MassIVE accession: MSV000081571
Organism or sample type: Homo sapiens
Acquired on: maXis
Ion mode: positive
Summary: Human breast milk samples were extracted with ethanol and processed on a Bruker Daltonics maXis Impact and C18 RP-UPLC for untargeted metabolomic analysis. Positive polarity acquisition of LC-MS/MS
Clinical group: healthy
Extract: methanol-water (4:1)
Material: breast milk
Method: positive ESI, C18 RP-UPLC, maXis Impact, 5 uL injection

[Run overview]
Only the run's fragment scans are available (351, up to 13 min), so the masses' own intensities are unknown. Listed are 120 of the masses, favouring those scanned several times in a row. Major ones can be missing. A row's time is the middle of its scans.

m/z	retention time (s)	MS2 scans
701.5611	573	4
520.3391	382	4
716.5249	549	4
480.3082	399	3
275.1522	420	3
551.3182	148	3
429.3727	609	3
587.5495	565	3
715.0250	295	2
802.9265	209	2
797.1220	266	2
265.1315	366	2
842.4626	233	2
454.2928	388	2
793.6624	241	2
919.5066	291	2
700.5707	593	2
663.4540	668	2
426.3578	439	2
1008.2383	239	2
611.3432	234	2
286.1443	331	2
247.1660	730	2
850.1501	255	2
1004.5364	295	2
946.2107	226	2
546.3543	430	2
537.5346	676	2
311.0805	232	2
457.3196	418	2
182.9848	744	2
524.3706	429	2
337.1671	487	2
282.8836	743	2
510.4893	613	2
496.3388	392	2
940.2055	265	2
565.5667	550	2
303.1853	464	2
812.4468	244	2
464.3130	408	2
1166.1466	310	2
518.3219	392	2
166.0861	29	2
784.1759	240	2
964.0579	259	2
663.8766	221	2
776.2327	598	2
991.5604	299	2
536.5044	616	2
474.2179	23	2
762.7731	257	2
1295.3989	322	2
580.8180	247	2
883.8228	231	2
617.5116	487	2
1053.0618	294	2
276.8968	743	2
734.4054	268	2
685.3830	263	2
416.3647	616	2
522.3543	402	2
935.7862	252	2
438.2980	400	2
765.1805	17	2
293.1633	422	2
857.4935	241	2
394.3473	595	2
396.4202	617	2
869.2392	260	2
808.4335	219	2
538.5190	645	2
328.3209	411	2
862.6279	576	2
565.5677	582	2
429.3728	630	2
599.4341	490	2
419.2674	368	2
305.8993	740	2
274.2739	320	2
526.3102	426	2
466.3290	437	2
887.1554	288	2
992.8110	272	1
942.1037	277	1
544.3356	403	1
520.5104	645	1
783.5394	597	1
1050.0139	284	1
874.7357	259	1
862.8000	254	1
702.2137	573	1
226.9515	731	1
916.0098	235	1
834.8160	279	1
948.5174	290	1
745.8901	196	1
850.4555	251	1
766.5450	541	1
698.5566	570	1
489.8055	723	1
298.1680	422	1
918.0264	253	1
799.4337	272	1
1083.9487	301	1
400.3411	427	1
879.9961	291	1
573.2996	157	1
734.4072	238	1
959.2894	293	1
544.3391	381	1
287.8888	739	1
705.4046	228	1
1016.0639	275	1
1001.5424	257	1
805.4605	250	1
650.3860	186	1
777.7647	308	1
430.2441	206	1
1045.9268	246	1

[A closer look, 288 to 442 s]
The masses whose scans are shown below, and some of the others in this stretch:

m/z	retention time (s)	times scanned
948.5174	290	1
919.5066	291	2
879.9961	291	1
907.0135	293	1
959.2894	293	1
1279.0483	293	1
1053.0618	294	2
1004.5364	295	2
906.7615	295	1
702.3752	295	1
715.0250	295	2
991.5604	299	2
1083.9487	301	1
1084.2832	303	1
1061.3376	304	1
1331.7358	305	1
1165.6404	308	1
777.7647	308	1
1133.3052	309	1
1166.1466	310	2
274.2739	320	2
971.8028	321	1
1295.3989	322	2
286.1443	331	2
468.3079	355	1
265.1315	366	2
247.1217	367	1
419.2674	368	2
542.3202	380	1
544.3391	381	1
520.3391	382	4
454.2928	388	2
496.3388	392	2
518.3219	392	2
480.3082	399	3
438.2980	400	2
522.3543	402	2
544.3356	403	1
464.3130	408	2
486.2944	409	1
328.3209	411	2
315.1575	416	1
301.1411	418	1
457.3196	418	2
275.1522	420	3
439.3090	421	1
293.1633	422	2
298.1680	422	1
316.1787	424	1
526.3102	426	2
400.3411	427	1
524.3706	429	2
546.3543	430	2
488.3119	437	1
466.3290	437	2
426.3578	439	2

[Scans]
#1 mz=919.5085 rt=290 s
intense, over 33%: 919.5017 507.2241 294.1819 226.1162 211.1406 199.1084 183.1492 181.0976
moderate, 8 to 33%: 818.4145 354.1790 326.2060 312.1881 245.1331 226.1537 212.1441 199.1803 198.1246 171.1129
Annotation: Ion formula probably C51H67N8O8+.
Ranked candidates for C51H66N8O8 [M+H]+:
  C=NCCC(=O)N1CCC(C(=O)N(C)C(C(=O)NC2Cc3cc(O)cc(c3)-c3ccc4c(c3)c(c(-c3cnccc3COC)n4CC)CC(C)(C)COC(=O)C3CCCN(N3)C2=O)C(C)C)C1 (0.08)
  CCn1c(-c2cnccc2COC)c2c3cc(ccc31)-c1cc(O)cc(c1)CC(NC(=O)C(C(C)C)N(C)C(=O)C1CCN(C(=O)C3CN3C)C1)C(=O)N1CCCC(N1)C(=O)OCC(C)(C)C2 (0.07)
  CCn1c(-c2cnccc2COC)c2c3cc(ccc31)-c1cc(O)cc(c1)CC(NC(=O)C(C(C)C)N(C)C(=O)C1CCN(C(=O)C3CN3)CC1)C(=O)N1CCCC(N1)C(=O)OCC(C)(C)C2 (0.07)
  CCn1c(-c2cccnc2C(C)OC)c2c3cc(ccc31)-c1cc(O)cc(c1)CC(NC(=O)C(C(C)C)N(C)C(=O)C1CCN(C(=O)C3CN3)C1)C(=O)N1CCCC(N1)C(=O)OCC(C)(C)C2 (0.06)
  CCn1c(-c2cccnc2C(C)OC)c2c3cc(ccc31)-c1cc(O)cc(c1)CC(NC(=O)C(C(C)C)N1CCCN(C(=O)C3CN3)CCC1=O)C(=O)N1CCCC(N1)C(=O)OCC(C)(C)C2 (0.05)
  not listed (0.67)
Fragment ions:
  919.5017 C51H67N8O8+ precursor
  312.1881 C10H26N5O6+
  294.1819 C15H24N3O3+
  245.1331 C19H17+
  226.1537 C9H18N6O+•
  212.1441 C15H18N+
  199.1803 C11H23N2O+
  199.1084 C9H15N2O3+
  183.1492 C10H19N2O+
  181.0976 C9H13N2O2+
  171.1129 C8H15N2O2+

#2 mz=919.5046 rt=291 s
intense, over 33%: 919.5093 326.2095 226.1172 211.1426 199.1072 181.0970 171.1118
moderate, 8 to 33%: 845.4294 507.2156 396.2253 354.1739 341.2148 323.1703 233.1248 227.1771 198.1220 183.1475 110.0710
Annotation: Ion formula probably C51H67N8O8+. A better scan would help confirm this.
Ranked candidates for C51H66N8O8 [M+H]+:
  CCn1c(-c2cnccc2COC)c2c3cc(ccc31)-c1cc(O)cc(c1)CC(NC(=O)C(C(C)C)N(C)C(=O)C1CCN(C(=O)C3CN3C)C1)C(=O)N1CCCC(N1)C(=O)OCC(C)(C)C2 (0.06)
  CCn1c(-c2cccnc2C(C)OC)c2c3cc(ccc31)-c1cc(O)cc(c1)CC(NC(=O)C(C(C)C)N(C)C(=O)C1CCN(C(=O)C3CN3)C1)C(=O)N1CCCC(N1)C(=O)OCC(C)(C)C2 (0.05)
  C=NCCC(=O)N1CCC(C(=O)N(C)C(C(=O)NC2Cc3cc(O)cc(c3)-c3ccc4c(c3)c(c(-c3cnccc3COC)n4CC)CC(C)(C)COC(=O)C3CCCN(N3)C2=O)C(C)C)C1 (0.04)
  CCn1c(-c2cnccc2COC)c2c3cc(ccc31)-c1cc(O)cc(c1)CC(NC(=O)C(C(C)C)N(C)C(=O)C1CCN(C(=O)C3CN3)CC1)C(=O)N1CCCC(N1)C(=O)OCC(C)(C)C2 (0.04)
  CCn1c(-c2cnccc2COC)c2c3cc(ccc31)-c1cc(O)cc(c1)CC(NC(=O)C(C(C)C)N(C)C(=O)C1CCN(C(=O)N3CC3C)C1)C(=O)N1CCCC(N1)C(=O)OCC(C)(C)C2 (0.04)
  not listed (0.77)
Fragment ions:
  919.5093 C51H67N8O8+ precursor
  354.1739 C10H24N7O7+
  341.2148 C11H29N6O6+
  326.2095 C17H24N7+
  226.1172 C8H14N6O2+•
  211.1426 C9H17N5O+•
  199.1072 C9H15N2O3+
  198.1220 C7H14N6O+•
  181.0970 C9H13N2O2+
  171.1118 C8H15N2O2+
  110.0710 C5H8N3+

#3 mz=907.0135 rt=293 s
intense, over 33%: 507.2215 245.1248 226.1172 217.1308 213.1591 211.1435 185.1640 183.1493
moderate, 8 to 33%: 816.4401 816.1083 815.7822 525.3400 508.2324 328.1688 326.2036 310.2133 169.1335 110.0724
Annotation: By mass alone: 169.1335 C9H17N2O+.

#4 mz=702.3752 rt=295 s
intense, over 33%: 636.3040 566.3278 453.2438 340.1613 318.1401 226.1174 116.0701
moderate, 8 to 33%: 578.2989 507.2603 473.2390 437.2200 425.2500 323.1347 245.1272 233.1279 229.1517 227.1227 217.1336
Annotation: By mass alone: 116.0701 C5H10NO2+.

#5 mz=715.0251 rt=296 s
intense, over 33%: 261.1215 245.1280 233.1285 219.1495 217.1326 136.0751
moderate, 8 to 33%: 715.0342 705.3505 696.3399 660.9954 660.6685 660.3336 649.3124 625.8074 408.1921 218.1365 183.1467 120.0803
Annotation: Neutral losses: 3 H2O to 660.9954. By mass alone: 120.0803 C8H10N+. Possible markers: 120.0803 (phenylalanine immonium).

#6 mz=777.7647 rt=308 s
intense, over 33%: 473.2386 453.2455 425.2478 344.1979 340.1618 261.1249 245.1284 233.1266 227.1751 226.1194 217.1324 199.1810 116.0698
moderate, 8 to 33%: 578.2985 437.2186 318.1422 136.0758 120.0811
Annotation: By mass alone: 136.0758 C8H10NO+, 120.0811 C8H10N+. Possible markers: 136.0758 (tyrosine immonium), 120.0811 (phenylalanine immonium).

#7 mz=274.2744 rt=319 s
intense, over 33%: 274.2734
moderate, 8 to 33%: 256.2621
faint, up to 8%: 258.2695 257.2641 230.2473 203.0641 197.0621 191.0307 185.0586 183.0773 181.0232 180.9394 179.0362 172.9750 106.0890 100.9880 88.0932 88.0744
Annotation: Composition C16H36NO2+; not identified further.

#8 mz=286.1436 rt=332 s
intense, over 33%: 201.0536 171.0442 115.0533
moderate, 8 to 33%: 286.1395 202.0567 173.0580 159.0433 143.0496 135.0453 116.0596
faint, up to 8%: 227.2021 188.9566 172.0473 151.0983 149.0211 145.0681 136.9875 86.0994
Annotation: Composition C17H20NO3+; not identified further. Class: Benzodioxoles. A better scan would help confirm this.
Fragment ions:
  201.0536 C12H9O3+ (C5H11N lost)
  171.0442 C11H7O2+
  159.0433 C10H7O2+
  143.0496 C10H7O+
  115.0533 C9H7+

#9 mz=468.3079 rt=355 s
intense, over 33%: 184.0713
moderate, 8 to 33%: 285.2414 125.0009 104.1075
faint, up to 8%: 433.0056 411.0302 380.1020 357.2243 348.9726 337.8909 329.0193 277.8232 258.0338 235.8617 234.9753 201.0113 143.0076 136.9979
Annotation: Composition C22H47NO7P+; not identified further. A better scan would help confirm this.

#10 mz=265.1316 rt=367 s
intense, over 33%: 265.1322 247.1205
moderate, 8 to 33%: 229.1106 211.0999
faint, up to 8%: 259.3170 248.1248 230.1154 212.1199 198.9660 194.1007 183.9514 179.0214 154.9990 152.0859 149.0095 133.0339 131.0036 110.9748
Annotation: Neutral losses: H2O to 247.1205, 2 H2O to 229.1106, 3 H2O to 211.0999. Formula candidates: C10H22N2O4P+ 0.12.

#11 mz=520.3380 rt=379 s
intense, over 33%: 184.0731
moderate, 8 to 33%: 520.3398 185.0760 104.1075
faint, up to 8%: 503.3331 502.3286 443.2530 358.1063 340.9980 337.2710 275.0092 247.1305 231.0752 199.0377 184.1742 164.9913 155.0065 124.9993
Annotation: lysophosphatidylcholine; LPC 18:2; C26H50NO7P; [M+H]+.
Fragment ions:
  520.3398 C26H51NO7P+ precursor
  184.0731 C5H15NO4P+
  124.9993 C2H6O4P+
  104.1075 C5H14NO+

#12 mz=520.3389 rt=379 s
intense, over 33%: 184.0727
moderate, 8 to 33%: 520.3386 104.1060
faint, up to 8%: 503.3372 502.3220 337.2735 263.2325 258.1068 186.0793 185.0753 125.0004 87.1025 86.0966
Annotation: Lipid: LPC 18:2 (C26H50NO7P, [M+H]+).
Fragment ions:
  520.3386 C26H51NO7P+ precursor
  337.2735 C21H37O3+
  184.0727 C5H15NO4P+
  125.0004 C2H6O4P+
  104.1060 C5H14NO+

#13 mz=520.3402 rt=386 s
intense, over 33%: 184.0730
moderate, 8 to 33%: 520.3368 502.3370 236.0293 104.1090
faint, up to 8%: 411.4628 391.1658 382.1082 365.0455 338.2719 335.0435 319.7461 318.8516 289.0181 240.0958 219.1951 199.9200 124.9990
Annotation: Tentatively the lipid LPC 18:2 (C26H50NO7P, [M+H]+).
Fragment ions:
  520.3368 C26H51NO7P+ precursor
  219.1951 C12H27O3+
  184.0730 C5H15NO4P+
  124.9990 C2H6O4P+

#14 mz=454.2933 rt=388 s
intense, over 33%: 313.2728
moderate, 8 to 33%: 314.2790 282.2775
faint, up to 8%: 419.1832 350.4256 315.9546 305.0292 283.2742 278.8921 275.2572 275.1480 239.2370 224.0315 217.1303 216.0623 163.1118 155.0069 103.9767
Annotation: LPE 16:0, C21H44NO7P, [M+H]+; lysophosphatidylethanolamine by its class-specific fragments.
Fragment ions:
  313.2728 C19H37O3+
  275.2572 C16H35O3+
  239.2370 C16H31O+
  163.1118 C11H15O+

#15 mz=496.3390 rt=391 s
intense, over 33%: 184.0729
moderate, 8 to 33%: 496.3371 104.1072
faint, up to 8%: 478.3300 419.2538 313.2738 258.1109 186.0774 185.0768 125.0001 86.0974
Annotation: [M+H]+ of LPC 16:0, C24H50NO7P (rule-based lipid annotation).
Fragment ions:
  496.3371 C24H51NO7P+ precursor
  478.3300 C24H49NO6P+ (H2O lost)
  313.2738 C19H37O3+
  184.0729 C5H15NO4P+
  125.0001 C2H6O4P+
  104.1072 C5H14NO+

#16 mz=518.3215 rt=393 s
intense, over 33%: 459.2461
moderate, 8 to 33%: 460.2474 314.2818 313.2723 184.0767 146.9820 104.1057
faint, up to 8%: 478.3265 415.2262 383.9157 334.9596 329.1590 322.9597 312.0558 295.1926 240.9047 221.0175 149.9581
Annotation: Elutes with scan 15, and together they fit one molecule, C24H50NO7P, as [M+H]+ there and [M+Na]+ here. Lipid LPC 16:0 (C24H50NO7P, [M+Na]+); chains and positions are not fixed.
Fragment ions:
  459.2461 C21H41NaO7P+ (C3H9N lost)
  313.2723 C19H37O3+
  221.0175 C5H11NaO6P+
  149.9581 C2HNO5P+
  146.9820 C2H5NaO4P+

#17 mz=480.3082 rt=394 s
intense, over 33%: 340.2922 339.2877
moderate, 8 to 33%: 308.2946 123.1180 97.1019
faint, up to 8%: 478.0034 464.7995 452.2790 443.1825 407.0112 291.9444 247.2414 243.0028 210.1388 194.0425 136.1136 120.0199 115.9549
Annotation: Composition C23H47NO7P+; not identified further. Class: Glycerophospholipids.
Fragment ions:
  452.2790 C21H43NO7P+ (C2H4 lost)
  339.2877 C21H39O3+
  308.2946 C20H38NO+
  247.2414 C18H31+
  97.1019 C7H13+

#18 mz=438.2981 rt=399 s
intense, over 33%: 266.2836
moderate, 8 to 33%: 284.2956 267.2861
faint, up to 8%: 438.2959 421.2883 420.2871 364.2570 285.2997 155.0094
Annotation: LPE O-16:1, C21H44NO6P, [M+H]+ (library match). (ether lysophosphatidylethanolamine).
Fragment ions:
  438.2959 C21H45NO6P+ precursor
  420.2871 C21H43NO5P+ (H2O lost)
  284.2956 C18H38NO+
  266.2836 C18H36N+
  155.0094 C3H8O5P+

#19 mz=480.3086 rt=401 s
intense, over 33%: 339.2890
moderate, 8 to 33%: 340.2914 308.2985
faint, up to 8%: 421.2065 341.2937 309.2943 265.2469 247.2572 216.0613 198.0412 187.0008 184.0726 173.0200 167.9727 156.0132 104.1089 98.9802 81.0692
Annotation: Composition C23H47NO7P+; not identified further. Class: Glycerophospholipids. A better scan would help confirm this.
Fragment ions:
  339.2890 C21H39O3+
  184.0726 C5H15NO4P+

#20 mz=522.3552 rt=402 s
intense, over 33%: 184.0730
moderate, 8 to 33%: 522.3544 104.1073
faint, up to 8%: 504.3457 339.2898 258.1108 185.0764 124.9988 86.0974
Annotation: [M+H]+ of LPC 18:1, C26H52NO7P (rule-based lipid annotation).
Fragment ions:
  522.3544 C26H53NO7P+ precursor
  339.2898 C21H39O3+
  184.0730 C5H15NO4P+
  104.1073 C5H14NO+

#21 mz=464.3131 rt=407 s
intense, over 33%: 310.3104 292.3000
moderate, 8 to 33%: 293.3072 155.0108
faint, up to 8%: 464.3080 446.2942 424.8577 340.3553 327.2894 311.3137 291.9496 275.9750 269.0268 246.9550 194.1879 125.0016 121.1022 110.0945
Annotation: C23H47NO6P+; most likely C23H46NO6P as [M+H]+. No structure assigned. Class: Glycerophospholipids.
Fragment ions:
  464.3080 C23H47NO6P+ precursor
  327.2894 C20H39O3+
  310.3104 C20H40NO+
  292.3000 C20H38N+
  155.0108 C3H8O5P+

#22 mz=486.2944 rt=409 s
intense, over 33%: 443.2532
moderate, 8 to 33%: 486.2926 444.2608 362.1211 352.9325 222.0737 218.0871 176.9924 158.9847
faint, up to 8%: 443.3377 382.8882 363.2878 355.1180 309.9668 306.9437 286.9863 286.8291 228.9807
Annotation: Appears at about the same time as scan 21, and the two masses fit one molecule, C23H46NO6P, as [M+H]+ there and [M+Na]+ here. Tentatively the lipid LPE O-18:2 (C23H46NO6P, [M+Na]+).
Fragment ions:
  486.2926 C23H46NNaO6P+ precursor
  443.2532 C21H41NaO6P+ (C2H5N lost)
  363.2878 C21H40NaO3+
  176.9924 C3H7NaO5P+
  158.9847 C5H4O4P+

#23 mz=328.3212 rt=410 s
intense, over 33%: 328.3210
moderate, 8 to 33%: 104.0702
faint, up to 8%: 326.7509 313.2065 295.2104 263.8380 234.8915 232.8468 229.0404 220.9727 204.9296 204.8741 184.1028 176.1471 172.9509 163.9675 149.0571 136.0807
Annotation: Composition C20H42NO2+; not identified further.
Fragment ions:
  328.3210 C20H42NO2+ precursor
  104.0702 C4H10NO2+

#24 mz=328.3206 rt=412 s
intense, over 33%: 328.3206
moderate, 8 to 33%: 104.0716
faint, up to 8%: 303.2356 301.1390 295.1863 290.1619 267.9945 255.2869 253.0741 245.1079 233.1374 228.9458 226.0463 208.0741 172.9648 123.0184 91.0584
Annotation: Ion formula probably C20H42NO2+.
Fragment ions:
  328.3206 C20H42NO2+ precursor
  104.0716 C4H10NO2+

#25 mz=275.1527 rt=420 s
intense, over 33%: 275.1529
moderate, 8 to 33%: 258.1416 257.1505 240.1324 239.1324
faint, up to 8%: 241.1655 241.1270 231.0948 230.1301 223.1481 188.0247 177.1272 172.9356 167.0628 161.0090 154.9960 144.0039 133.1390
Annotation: Neutral losses: H2S to 241.1655, 2 H2O to 239.1324.

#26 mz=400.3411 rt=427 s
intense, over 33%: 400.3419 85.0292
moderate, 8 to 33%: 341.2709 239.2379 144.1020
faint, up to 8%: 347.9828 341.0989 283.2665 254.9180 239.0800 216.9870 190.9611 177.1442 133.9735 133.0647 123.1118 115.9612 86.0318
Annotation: [M+H]+ of CAR 16:0, C23H45NO4 (rule-based lipid annotation).
Fragment ions:
  400.3419 C23H46NO4+ precursor
  144.1020 C7H14NO2+
  133.0647 C9H9O+
  85.0292 C4H5O2+

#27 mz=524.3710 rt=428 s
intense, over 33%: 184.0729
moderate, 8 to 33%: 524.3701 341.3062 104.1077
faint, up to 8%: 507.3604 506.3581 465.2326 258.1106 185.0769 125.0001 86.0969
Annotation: Fragments are those of a lysophosphatidylcholine. Mass fits LPC 18:0, C26H54NO7P, as [M+H]+.
Fragment ions:
  524.3701 C26H55NO7P+ precursor
  506.3581 C26H53NO6P+ (H2O lost)
  341.3062 C21H41O3+
  184.0729 C5H15NO4P+
  125.0001 C2H6O4P+
  104.1077 C5H14NO+

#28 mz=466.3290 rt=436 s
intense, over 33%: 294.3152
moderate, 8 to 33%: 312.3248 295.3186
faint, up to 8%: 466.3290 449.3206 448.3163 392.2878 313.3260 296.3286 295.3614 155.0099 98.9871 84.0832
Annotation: C23H49NO6P+; most likely C23H48NO6P as [M+H]+. No structure assigned. Class: Glycerophospholipids.
Ranked candidates for C23H48NO6P [M+H]+:
  CCCCCCCCC=CCCCCCCCCNCCOP(=O)(O)OCC(O)CO (in silico) (0.09)
  not listed (0.91)
Fragment ions:
  466.3290 C23H49NO6P+ precursor
  312.3248 C20H42NO+
  294.3152 C20H40N+
  155.0099 C3H8O5P+

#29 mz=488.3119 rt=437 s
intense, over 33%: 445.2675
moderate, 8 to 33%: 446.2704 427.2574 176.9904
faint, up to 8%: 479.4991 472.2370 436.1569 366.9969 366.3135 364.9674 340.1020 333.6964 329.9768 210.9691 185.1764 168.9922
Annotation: Comes out with scan 28, and together they fit one molecule, C23H48NO6P, as [M+H]+ there and [M+Na]+ here. Tentatively the lipid LPE O-18:1 (C23H48NO6P, [M+Na]+). A better scan would help confirm this.
Fragment ions:
  445.2675 C21H43NaO6P+ (C2H5N lost)
  427.2574 C21H41NaO5P+ (C2H7NO lost)
  366.3135 C19H45NO3P+

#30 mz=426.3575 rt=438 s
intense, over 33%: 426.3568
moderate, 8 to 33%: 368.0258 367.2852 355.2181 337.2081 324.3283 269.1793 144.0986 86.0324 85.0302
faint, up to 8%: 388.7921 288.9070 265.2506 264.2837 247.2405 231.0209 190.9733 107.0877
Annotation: Ion formula probably C25H48NO4+.

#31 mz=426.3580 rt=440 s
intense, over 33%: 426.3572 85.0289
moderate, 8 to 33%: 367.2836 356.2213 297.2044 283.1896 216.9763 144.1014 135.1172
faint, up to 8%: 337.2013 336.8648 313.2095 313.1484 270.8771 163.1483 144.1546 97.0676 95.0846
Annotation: acylcarnitine; CAR 18:1; C25H47NO4; [M+H]+.
Fragment ions:
  426.3572 C25H48NO4+ precursor
  367.2836 C22H39O4+ (C3H9N lost)
  283.1896 C16H27O4+
  163.1483 C12H19+
  144.1014 C7H14NO2+
  135.1172 C10H15+
  95.0846 C7H11+
  85.0289 C4H5O2+

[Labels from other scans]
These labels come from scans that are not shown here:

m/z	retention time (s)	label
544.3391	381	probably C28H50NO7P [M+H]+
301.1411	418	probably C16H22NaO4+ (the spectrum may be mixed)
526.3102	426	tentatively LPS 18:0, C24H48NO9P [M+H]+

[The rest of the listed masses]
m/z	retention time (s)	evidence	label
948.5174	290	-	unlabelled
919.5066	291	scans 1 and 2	tentatively C51H67N8O8+
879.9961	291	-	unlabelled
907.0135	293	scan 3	unlabelled
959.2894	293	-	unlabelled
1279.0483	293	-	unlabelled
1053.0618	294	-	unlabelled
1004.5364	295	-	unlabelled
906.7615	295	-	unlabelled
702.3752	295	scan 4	unlabelled
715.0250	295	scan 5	unlabelled
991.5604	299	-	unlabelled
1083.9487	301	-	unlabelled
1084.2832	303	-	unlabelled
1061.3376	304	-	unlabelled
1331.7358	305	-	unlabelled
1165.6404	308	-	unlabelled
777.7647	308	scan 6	unlabelled
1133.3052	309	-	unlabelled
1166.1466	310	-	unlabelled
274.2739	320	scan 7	probably C16H36NO2+
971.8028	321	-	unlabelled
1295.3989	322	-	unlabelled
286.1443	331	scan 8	probably C17H20NO3+
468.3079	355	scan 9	probably C22H47NO7P+
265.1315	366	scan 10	unlabelled
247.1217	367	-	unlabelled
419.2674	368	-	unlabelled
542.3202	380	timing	probably [M+Na]+ of the molecule that gives 520.3391 (LPC 18:2)
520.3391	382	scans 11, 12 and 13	LPC 18:2, C26H50NO7P [M+H]+
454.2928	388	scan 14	LPE 16:0, C21H44NO7P [M+H]+
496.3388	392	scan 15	LPC 16:0, C24H50NO7P [M+H]+
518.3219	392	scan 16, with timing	probably [M+Na]+ of the molecule that gives 496.3388 (LPC 16:0)
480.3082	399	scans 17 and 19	C23H47NO7P+
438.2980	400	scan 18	putatively LPE O-16:1, C21H44NO6P [M+H]+
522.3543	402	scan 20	LPC 18:1, C26H52NO7P [M+H]+
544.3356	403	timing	probably [M+Na]+ of the molecule that gives 522.3543 (LPC 18:1)
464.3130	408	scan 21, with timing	probably [M+H]+ of the molecule that gives 486.2944 (tentatively LPE O-18:2)
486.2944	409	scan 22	tentatively LPE O-18:2, C23H46NO6P [M+Na]+
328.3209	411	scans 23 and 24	C20H42NO2+
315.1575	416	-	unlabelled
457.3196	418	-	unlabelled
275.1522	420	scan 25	unlabelled
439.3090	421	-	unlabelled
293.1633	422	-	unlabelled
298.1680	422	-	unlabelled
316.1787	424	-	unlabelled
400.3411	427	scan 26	CAR 16:0, C23H45NO4 [M+H]+
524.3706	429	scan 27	LPC 18:0, C26H54NO7P [M+H]+
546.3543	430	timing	probably [M+Na]+ of the molecule that gives 524.3706 (LPC 18:0)
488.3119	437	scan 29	tentatively LPE O-18:1, C23H48NO6P [M+Na]+
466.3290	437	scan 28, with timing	probably [M+H]+ of the molecule that gives 488.3119 (tentatively LPE O-18:1)
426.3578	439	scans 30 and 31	CAR 18:1, C25H47NO4 [M+H]+

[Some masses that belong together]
- At 382 s, 2 masses probably come from one molecule, LPC 18:2 (C26H50NO7P): 520.3391 [M+H]+ and 542.3202 [M+Na]+.
- At 392 s, 2 masses probably come from one molecule, LPC 16:0 (C24H50NO7P): 496.3388 [M+H]+ and 518.3219 [M+Na]+.
- At 402 s, 2 masses probably come from one molecule, LPC 18:1 (C26H52NO7P): 522.3543 [M+H]+ and 544.3356 [M+Na]+.
- At 409 s, 2 masses probably come from one molecule, tentatively LPE O-18:2 (C23H46NO6P): 486.2944 [M+Na]+ and 464.3130 [M+H]+.
- At 429 s, 2 masses probably come from one molecule, LPC 18:0 (C26H54NO7P): 524.3706 [M+H]+ and 546.3543 [M+Na]+.
- At 437 s, 2 masses probably come from one molecule, tentatively LPE O-18:1 (C23H48NO6P): 488.3119 [M+Na]+ and 466.3290 [M+H]+.